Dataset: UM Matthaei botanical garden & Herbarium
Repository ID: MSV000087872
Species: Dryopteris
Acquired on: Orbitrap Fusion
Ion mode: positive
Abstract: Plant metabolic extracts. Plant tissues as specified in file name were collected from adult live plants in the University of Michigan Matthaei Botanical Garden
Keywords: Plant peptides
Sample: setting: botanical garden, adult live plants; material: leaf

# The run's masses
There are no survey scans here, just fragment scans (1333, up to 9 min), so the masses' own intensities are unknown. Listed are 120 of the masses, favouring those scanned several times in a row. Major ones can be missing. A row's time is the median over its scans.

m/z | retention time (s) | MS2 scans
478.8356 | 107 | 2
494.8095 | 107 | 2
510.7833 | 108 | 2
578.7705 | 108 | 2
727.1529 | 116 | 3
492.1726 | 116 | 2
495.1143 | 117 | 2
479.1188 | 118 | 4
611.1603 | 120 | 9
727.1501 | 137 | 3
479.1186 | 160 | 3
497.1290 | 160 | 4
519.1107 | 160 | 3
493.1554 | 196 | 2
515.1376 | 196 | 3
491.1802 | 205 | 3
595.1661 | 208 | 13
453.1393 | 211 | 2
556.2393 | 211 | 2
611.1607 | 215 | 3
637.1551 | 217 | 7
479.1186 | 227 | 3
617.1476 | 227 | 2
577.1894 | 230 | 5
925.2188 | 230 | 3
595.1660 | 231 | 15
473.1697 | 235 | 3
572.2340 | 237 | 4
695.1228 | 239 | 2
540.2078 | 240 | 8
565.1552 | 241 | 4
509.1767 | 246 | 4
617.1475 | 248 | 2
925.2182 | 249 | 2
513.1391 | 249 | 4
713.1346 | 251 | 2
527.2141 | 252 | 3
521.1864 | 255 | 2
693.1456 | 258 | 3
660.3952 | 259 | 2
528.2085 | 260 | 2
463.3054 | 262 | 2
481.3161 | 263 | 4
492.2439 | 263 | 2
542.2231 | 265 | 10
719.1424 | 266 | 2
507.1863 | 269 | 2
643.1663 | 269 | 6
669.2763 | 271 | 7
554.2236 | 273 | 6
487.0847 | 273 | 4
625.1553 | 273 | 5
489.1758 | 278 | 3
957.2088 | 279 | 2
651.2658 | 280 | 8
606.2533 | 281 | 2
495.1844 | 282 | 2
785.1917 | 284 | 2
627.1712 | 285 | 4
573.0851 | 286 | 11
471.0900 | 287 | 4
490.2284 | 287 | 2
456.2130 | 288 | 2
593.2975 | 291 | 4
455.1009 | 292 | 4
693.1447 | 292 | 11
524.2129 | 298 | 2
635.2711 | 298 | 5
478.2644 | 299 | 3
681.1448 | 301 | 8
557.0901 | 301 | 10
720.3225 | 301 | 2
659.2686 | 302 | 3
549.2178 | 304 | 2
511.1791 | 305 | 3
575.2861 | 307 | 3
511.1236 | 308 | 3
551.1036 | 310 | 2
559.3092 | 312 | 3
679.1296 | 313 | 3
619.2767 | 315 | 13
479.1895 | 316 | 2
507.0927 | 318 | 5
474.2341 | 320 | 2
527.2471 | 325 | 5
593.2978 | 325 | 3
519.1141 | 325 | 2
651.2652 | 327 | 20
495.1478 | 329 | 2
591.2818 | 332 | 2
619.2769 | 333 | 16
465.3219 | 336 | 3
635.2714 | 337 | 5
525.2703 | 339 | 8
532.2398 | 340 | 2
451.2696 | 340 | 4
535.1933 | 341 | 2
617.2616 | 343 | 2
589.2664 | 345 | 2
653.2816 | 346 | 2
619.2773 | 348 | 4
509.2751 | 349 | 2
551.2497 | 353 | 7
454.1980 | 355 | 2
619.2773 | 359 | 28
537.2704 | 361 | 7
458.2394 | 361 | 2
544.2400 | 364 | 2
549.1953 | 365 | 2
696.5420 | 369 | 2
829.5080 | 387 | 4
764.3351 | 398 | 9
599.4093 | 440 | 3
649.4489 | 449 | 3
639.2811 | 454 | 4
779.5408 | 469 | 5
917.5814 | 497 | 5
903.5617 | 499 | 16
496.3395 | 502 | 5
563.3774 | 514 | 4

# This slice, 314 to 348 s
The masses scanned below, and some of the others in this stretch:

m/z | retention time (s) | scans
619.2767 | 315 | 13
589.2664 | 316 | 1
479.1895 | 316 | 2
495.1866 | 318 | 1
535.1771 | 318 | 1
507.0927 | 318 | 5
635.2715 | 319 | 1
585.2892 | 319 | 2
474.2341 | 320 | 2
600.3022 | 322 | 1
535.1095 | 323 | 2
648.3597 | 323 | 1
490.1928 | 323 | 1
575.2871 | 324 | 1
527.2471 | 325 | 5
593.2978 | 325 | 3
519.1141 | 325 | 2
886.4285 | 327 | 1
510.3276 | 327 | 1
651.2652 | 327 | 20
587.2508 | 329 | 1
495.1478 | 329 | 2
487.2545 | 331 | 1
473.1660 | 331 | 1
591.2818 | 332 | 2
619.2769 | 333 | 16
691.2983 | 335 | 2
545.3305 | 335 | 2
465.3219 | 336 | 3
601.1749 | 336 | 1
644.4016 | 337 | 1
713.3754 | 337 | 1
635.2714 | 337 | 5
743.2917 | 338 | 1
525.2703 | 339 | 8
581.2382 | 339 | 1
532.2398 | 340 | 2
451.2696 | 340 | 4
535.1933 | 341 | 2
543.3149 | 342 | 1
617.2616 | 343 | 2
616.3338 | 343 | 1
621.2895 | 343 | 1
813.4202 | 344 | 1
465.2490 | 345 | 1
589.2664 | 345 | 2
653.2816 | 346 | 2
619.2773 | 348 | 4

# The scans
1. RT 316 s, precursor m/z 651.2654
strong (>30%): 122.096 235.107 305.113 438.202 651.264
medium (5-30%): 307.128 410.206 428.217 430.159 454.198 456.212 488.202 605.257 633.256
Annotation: Ion C33H39N4O10+, likely [M+H]+ of C33H38N4O10; structure open. A better scan would help confirm this. Confidence 0.80.
Assigned peaks:
  122.096 C8H12N+
  235.107 C12H15N2O3+
  305.113 C15H17N2O5+
  428.217 C23H30N3O5+
  430.159 C18H26N2O10+•
  438.202 C24H28N3O5+
  454.198 C24H28N3O6+
  456.212 C24H30N3O6+
  488.202 C24H30N3O8+
  633.256 C33H37N4O9+
  651.264 C33H39N4O10+ precursor

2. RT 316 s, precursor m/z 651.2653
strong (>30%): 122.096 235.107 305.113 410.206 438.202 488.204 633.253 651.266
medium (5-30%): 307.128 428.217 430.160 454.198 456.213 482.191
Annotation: Ion C33H39N4O10+, likely [M+H]+ of C33H38N4O10; structure open. A better scan would help confirm this. Confidence 0.78.
Assigned peaks:
  122.096 C8H12N+
  235.107 C12H15N2O3+
  305.113 C15H17N2O5+
  307.128 C15H19N2O5+
  410.206 C20H30N2O7+•
  428.217 C23H30N3O5+
  430.160 C21H24N3O7+
  438.202 C24H28N3O5+
  454.198 C24H28N3O6+
  456.213 C24H30N3O6+
  482.191 C25H28N3O7+
  651.266 C33H39N4O10+ precursor

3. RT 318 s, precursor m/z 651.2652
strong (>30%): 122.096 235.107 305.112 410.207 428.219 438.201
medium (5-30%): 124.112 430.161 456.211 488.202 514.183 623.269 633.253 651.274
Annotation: Ion C33H39N4O10+, likely [M+H]+ of C33H38N4O10; structure open. A better scan would help confirm this. Confidence 0.72.
Assigned peaks:
  122.096 C8H12N+
  124.112 C8H14N+
  235.107 C12H15N2O3+
  410.207 C23H28N3O4+
  428.219 C23H30N3O5+
  430.161 C21H24N3O7+
  438.201 C24H28N3O5+
  456.211 C21H32N2O9+•
  488.202 C24H30N3O8+
  514.183 C25H28N3O9+

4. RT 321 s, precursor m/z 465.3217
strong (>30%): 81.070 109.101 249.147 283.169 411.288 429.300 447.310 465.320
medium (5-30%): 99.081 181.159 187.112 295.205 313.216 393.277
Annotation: The ion is C27H45O6+. Confidence 0.99. Likely class: Steroids and steroid derivatives.
Possible structures for C27H44O6 [M+H]+ (probability):
  Ponasterone A, CC(C)CCC(O)C(C)(O)C1CCC2(O)C3=CC(=O)C4CC(O)C(O)CC4(C)C3CCC12C (47%)
  Ecdysone, CC(C(O)CCC(C)(C)O)C1CCC2(O)C3=CC(=O)C4CC(O)C(O)CC4(C)C3CCC12C (22%)
  CC(C)(O)CCC(O)C(C)(O)C1CCC2C3=CC(=O)C4CC(O)C(O)CC4(C)C3CCC21C (9%)
  something else (22%)
Assigned peaks:
  81.070 C6H9+
  99.081 C6H11O+
  109.101 C8H13+
  181.159 C12H21O+
  187.112 C13H15O+
  411.288 C27H39O3+
  429.300 C27H41O4+
  447.310 C27H43O5+
  465.320 C27H45O6+ precursor

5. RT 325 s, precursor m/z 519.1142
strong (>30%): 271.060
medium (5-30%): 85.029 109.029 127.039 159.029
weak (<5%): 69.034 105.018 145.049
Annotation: The ion is C24H23O13+. Confidence 1.00.
Assigned peaks:
  85.029 C4H5O2+
  105.018 C3H5O4+
  109.029 C6H5O2+
  127.039 C6H7O3+
  145.049 C6H9O4+
  159.029 C6H7O5+
  271.060 C15H11O5+

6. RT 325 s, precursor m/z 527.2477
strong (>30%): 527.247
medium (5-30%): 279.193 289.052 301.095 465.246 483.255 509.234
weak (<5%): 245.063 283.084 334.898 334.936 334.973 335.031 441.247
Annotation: Ion C24H40NaO11+, likely [M+Na]+ of C24H40O11; structure open. Confidence 0.71.
Assigned peaks:
  245.063 C8H14NaO7+
  279.193 C15H28NaO3+
  289.052 C9H14NaO9+
  441.247 C23H37O8+
  465.246 C23H38NaO8+
  483.255 C23H40NaO9+
  509.234 C24H38NaO10+
  527.247 C24H40NaO11+ precursor

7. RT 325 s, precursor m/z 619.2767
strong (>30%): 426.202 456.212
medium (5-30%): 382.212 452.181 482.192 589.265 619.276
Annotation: Tentative composition C33H39N4O8+. A better scan would help confirm this. Confidence 0.74.
Assigned peaks:
  382.212 C22H28N3O3+
  426.202 C23H28N3O5+
  452.181 C24H26N3O6+
  456.212 C24H30N3O6+
  482.192 C25H28N3O7+
  589.265 C32H37N4O7+
  619.276 C33H39N4O8+ precursor

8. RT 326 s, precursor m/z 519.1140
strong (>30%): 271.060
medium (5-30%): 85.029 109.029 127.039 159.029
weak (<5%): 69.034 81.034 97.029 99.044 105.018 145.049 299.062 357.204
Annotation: Ion C24H23O13+, likely [M+H]+ of C24H22O13; structure open. Confidence 0.98.
Assigned peaks:
  85.029 C4H5O2+
  109.029 C6H5O2+
  127.039 C6H7O3+
  159.029 C6H7O5+
  271.060 C15H11O5+

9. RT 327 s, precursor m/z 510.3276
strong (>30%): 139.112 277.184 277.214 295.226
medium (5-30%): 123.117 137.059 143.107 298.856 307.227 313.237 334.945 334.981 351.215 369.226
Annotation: The ion is C24H48NO10+. A better scan would help confirm this. Some main peaks are unassigned, so the spectrum may be mixed.

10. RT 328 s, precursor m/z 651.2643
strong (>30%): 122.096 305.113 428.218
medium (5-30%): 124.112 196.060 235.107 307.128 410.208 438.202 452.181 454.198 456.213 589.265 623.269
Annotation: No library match. No confident formula. By mass alone: 124.112 C8H14N+, 122.096 C8H12N+.

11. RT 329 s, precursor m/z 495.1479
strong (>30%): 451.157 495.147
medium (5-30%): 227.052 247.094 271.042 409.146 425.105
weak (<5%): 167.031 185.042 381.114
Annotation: Ion C21H28NaO12+, likely [M+Na]+ of C21H28O12; structure open. Confidence 0.99.
Assigned peaks:
  167.031 C6H8NaO4+
  185.042 C6H10NaO5+
  227.052 C8H12NaO6+
  247.094 C12H16NaO4+
  271.042 C9H12NaO8+
  381.114 C16H22NaO9+
  409.146 C18H26NaO9+
  425.105 C17H22NaO11+
  451.157 C20H28NaO10+
  495.147 C21H28NaO12+ precursor

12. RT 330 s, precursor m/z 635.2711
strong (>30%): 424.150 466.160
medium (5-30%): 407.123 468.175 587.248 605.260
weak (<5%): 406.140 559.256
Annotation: Tentative composition C33H39N4O9+. A better scan would help confirm this. Confidence 0.76.
Assigned peaks:
  407.123 C22H19N2O6+
  424.150 C22H22N3O6+
  466.160 C24H24N3O7+
  559.256 C31H35N4O6+
  587.248 C32H35N4O7+
  605.260 C32H37N4O8+

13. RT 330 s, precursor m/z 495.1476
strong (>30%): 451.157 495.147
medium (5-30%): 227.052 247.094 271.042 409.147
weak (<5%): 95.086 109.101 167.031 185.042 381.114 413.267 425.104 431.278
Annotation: Ion C21H28NaO12+, likely [M+Na]+ of C21H28O12; structure open. Confidence 0.98.
Assigned peaks:
  167.031 C6H8NaO4+
  185.042 C6H10NaO5+
  227.052 C8H12NaO6+
  247.094 C12H16NaO4+
  271.042 C9H12NaO8+
  381.114 C16H22NaO9+
  409.147 C18H26NaO9+
  451.157 C20H28NaO10+
  495.147 C21H28NaO12+ precursor

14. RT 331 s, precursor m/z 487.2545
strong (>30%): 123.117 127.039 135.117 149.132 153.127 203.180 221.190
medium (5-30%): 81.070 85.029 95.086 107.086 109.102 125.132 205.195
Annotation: The ion is C24H39O10+. Confidence 0.94.
Assigned peaks:
  81.070 C6H9+
  85.029 C4H5O2+
  95.086 C7H11+
  107.086 C8H11+
  109.102 C8H13+
  123.117 C9H15+
  125.132 C9H17+
  127.039 C6H7O3+
  135.117 C10H15+
  149.132 C11H17+
  153.127 C10H17O+
  203.180 C15H23+
  205.195 C15H25+
  221.190 C15H25O+

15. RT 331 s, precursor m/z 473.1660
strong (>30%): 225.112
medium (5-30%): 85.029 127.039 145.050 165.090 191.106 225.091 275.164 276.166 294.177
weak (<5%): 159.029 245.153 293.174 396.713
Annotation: Comes out with scan 11, and together they fit one molecule, C21H28O12, as [M+Na]+ there and [M+H]+ here. That would make the ion C21H29O12+.
Assigned peaks:
  85.029 C4H5O2+
  127.039 C6H7O3+
  145.050 C6H9O4+
  159.029 C6H7O5+
  165.090 C10H13O2+
  191.106 C12H15O2+
  225.091 C15H13O2+
  225.112 C12H17O4+
  245.153 C16H21O2+
  275.164 C17H23O3+

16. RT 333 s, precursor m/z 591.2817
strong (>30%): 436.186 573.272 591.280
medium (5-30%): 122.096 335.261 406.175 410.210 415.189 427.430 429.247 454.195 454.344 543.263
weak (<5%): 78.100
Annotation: Ion C32H39N4O7+, likely [M+H]+ of C32H38N4O7; structure open. Confidence 0.82.
Assigned peaks:
  122.096 C8H12N+
  406.175 C23H24N3O4+
  436.186 C24H26N3O5+
  573.272 C32H37N4O6+
  591.280 C32H39N4O7+ precursor

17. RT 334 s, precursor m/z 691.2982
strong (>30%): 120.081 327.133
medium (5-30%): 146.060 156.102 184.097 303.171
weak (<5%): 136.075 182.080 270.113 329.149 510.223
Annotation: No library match. No confident formula. By mass alone: 156.102 C8H14NO2+, 120.081 C8H10N+. Often a marker: 120.081 (phenylalanine immonium); isomers are possible.

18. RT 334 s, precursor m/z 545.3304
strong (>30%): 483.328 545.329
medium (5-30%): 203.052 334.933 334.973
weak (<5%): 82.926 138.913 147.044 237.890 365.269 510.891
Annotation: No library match. Tentative formulas, best first: C32H49O5S+ 0.14.

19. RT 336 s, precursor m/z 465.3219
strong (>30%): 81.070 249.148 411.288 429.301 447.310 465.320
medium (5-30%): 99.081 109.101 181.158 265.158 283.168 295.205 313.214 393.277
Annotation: The ion is C27H45O6+. Confidence 0.99. Likely class: Steroids and steroid derivatives.
Assigned peaks:
  81.070 C6H9+
  99.081 C6H11O+
  109.101 C8H13+
  181.158 C12H21O+
  249.148 C15H21O3+
  429.301 C27H41O4+
  447.310 C27H43O5+
  465.320 C27H45O6+ precursor

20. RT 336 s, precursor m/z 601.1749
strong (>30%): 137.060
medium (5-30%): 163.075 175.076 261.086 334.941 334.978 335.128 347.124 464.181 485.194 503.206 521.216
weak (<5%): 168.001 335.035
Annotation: Tentative composition C24H34NaO16+. Another ion of the same compound would help confirm this. Confidence 0.80.
Assigned peaks:
  137.060 C8H9O2+
  163.075 C10H11O2+
  175.076 C11H11O2+
  335.128 C21H19O4+

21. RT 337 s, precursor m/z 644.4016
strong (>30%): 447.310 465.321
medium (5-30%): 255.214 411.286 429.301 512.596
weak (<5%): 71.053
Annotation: Tentative composition C33H58NO11+. Another ion of the same compound would help confirm this. Confidence 0.52.
Assigned peaks:
  447.310 C27H43O5+
  465.321 C27H45O6+

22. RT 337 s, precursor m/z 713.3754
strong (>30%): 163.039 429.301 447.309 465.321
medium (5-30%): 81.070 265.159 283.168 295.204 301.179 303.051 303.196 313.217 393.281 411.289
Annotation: Tentative composition C36H57O14+. Confidence 0.80.
Assigned peaks:
  81.070 C6H9+
  163.039 C9H7O3+
  265.159 C19H21O+
  301.179 C19H25O3+
  303.196 C19H27O3+
  313.217 C21H29O2+
  411.289 C27H39O3+
  429.301 C27H41O4+
  447.309 C27H43O5+
  465.321 C27H45O6+

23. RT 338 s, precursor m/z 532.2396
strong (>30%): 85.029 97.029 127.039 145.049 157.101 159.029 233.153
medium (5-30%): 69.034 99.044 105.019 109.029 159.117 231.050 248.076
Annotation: Tentative composition C24H38NO12+. Another ion of the same compound would help confirm this. Confidence 0.52.
Assigned peaks:
  69.034 C4H5O+
  85.029 C4H5O2+
  97.029 C5H5O2+
  99.044 C5H7O2+
  105.019 C3H5O4+
  109.029 C6H5O2+
  127.039 C6H7O3+
  145.049 C6H9O4+
  157.101 C12H13+
  159.029 C6H7O5+
  159.117 C12H15+
  231.050 C9H11O7+
  233.153 C15H21O2+
  248.076 C9H14NO7+

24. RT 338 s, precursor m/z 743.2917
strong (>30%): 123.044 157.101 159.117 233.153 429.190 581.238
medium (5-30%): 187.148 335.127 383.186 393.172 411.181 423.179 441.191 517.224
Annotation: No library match. Tentative formulas, best first: C39H43N4O11+ 0.08. Losses from the precursor: C6H10O5 to 581.238. By mass alone: 159.117 C12H15+, 157.101 C12H13+, 123.044 C7H7O2+.

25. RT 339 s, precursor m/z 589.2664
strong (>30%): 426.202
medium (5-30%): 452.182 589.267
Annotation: Tentative composition C32H37N4O7+. Confidence 0.54.
Assigned peaks:
  426.202 C23H28N3O5+
  452.182 C24H26N3O6+
  589.267 C32H37N4O7+ precursor

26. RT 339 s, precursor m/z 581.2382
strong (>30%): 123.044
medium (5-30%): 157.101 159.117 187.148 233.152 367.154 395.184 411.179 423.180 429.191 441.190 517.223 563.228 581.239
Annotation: Ion C32H37O10+, likely [M+H]+ of C32H36O10; structure open. Confidence 0.76.
Assigned peaks:
  123.044 C7H7O2+
  157.101 C12H13+
  159.117 C12H15+
  187.148 C14H19+
  367.154 C22H23O5+
  411.179 C24H27O6+
  423.180 C25H27O6+
  429.191 C24H29O7+
  441.190 C25H29O7+
  517.223 C31H33O7+
  563.228 C32H35O9+
  581.239 C32H37O10+ precursor

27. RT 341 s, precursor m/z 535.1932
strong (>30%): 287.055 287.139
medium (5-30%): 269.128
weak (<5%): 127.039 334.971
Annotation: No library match. Tentative formulas, best first: C25H31N2O11+ 0.11.

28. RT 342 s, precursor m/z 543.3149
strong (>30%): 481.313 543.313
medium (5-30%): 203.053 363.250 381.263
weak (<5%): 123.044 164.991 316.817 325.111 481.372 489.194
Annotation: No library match. No confident formula. Losses from the precursor: C6H10O5 to 381.263. By mass alone: 123.044 C7H7O2+.

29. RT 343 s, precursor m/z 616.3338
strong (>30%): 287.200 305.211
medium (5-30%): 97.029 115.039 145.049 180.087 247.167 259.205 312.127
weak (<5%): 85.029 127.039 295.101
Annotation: Tentative composition C30H50NO12+. Another ion of the same compound would help confirm this. Confidence 0.54.
Assigned peaks:
  97.029 C5H5O2+
  115.039 C5H7O3+
  145.049 C6H9O4+
  180.087 C6H14NO5+
  259.205 C18H27O+
  287.200 C19H27O2+
  305.211 C19H29O3+

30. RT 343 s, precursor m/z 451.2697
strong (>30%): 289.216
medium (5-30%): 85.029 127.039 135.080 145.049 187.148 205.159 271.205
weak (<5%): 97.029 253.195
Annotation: Tentative composition C25H39O7+. Confidence 0.62.
Assigned peaks:
  85.029 C4H5O2+
  127.039 C6H7O3+
  135.080 C9H11O+
  145.049 C6H9O4+
  187.148 C14H19+
  205.159 C14H21O+
  271.205 C19H27O+
  289.216 C19H29O2+

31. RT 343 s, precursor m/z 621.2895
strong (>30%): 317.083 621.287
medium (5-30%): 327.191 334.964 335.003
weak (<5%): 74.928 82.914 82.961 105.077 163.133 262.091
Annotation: Tentative composition C30H46NaO12+. A better scan would help confirm this. Confidence 0.72.
Assigned peaks:
  163.133 C8H19O3+
  317.083 C11H18NaO9+
  621.287 C30H46NaO12+ precursor

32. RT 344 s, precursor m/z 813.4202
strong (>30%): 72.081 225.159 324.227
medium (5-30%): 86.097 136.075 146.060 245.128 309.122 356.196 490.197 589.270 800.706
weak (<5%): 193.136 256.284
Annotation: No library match. No confident formula. By mass alone: 136.075 C8H10NO+, 86.097 C5H12N+. Often a marker: 86.097 (leucine or isoleucine immonium); isomers are possible.

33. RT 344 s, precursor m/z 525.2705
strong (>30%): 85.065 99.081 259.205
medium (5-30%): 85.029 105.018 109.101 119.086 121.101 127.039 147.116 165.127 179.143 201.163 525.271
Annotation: Tentative composition C27H41O10+. A better scan would help confirm this. Confidence 0.73.
Assigned peaks:
  85.029 C4H5O2+
  85.065 C5H9O+
  99.081 C6H11O+
  105.018 C3H5O4+
  109.101 C8H13+
  119.086 C9H11+
  121.101 C9H13+
  127.039 C6H7O3+
  147.116 C11H15+
  165.127 C11H17O+
  179.143 C12H19O+
  201.163 C15H21+
  259.205 C18H27O+
  525.271 C27H41O10+ precursor

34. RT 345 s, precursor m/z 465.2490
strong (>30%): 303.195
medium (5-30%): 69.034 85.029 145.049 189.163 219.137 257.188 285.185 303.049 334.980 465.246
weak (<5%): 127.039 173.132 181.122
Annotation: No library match. Tentative formulas, best first: C25H37O8+ 0.36. Losses from the precursor: C6H10O5 to 303.195, C6H12O6 to 285.185. By mass alone: 145.049 C6H9O4+.

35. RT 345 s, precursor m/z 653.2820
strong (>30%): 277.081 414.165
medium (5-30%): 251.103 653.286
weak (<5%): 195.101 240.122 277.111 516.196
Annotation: Tentative composition C33H41N4O10+. Another ion of the same compound would help confirm this. Confidence 0.61.
Assigned peaks:
  240.122 C12H18NO4+
  251.103 C12H15N2O4+
  277.081 C13H13N2O5+
  414.165 C21H24N3O6+
  653.286 C33H41N4O10+ precursor

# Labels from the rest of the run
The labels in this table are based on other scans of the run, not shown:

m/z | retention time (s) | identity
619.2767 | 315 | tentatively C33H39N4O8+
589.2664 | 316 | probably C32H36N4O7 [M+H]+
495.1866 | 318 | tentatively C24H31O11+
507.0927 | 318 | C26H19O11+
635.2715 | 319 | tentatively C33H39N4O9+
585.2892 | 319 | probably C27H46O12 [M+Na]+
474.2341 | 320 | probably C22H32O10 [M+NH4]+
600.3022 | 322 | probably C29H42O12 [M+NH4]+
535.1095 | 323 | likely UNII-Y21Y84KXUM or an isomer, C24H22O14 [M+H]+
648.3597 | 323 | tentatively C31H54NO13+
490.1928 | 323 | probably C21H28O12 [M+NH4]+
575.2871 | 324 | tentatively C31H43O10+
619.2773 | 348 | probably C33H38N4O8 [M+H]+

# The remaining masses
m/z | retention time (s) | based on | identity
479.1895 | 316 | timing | probably [M+Na]+ of the molecule that gives 474.2341 (C22H32O10)
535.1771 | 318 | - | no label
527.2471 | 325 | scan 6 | probably C24H40O11 [M+Na]+
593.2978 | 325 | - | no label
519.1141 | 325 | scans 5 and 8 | probably C24H22O13 [M+H]+
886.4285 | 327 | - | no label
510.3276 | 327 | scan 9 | probably C24H48NO10+ (the spectrum may be mixed)
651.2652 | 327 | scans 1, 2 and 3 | probably C33H38N4O10 [M+H]+
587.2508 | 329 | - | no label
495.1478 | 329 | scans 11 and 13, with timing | probably [M+Na]+ of the molecule that gives 473.1660 (C21H28O12)
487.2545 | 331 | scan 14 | C24H39O10+
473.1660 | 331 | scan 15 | probably C21H28O12 [M+H]+
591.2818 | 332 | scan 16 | probably C32H38N4O7 [M+H]+
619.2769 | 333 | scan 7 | tentatively C33H39N4O8+
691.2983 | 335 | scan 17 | no label
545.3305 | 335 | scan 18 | no label
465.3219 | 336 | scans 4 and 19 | C27H45O6+
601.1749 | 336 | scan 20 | tentatively C24H34NaO16+
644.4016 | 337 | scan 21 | tentatively C33H58NO11+
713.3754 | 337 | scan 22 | tentatively C36H57O14+
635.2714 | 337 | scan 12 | tentatively C33H39N4O9+
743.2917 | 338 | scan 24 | no label
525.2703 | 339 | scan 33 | tentatively C27H41O10+
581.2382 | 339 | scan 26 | probably C32H36O10 [M+H]+
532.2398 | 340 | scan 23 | tentatively C24H38NO12+
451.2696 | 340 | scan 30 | tentatively C25H39O7+
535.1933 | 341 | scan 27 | no label
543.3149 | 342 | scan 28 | no label
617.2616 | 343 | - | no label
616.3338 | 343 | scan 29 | tentatively C30H50NO12+
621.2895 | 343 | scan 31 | tentatively C30H46NaO12+
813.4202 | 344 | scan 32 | no label
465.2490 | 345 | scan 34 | no label
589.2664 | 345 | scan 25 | tentatively C32H37N4O7+
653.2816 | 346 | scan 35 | tentatively C33H41N4O10+

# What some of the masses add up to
- At 320 s, 2 masses probably come from one molecule, C22H32O10: 474.2341 [M+NH4]+ and 479.1895 [M+Na]+.
- At 331 s, 2 masses probably come from one molecule, C21H28O12: 473.1660 [M+H]+ and 495.1478 [M+Na]+.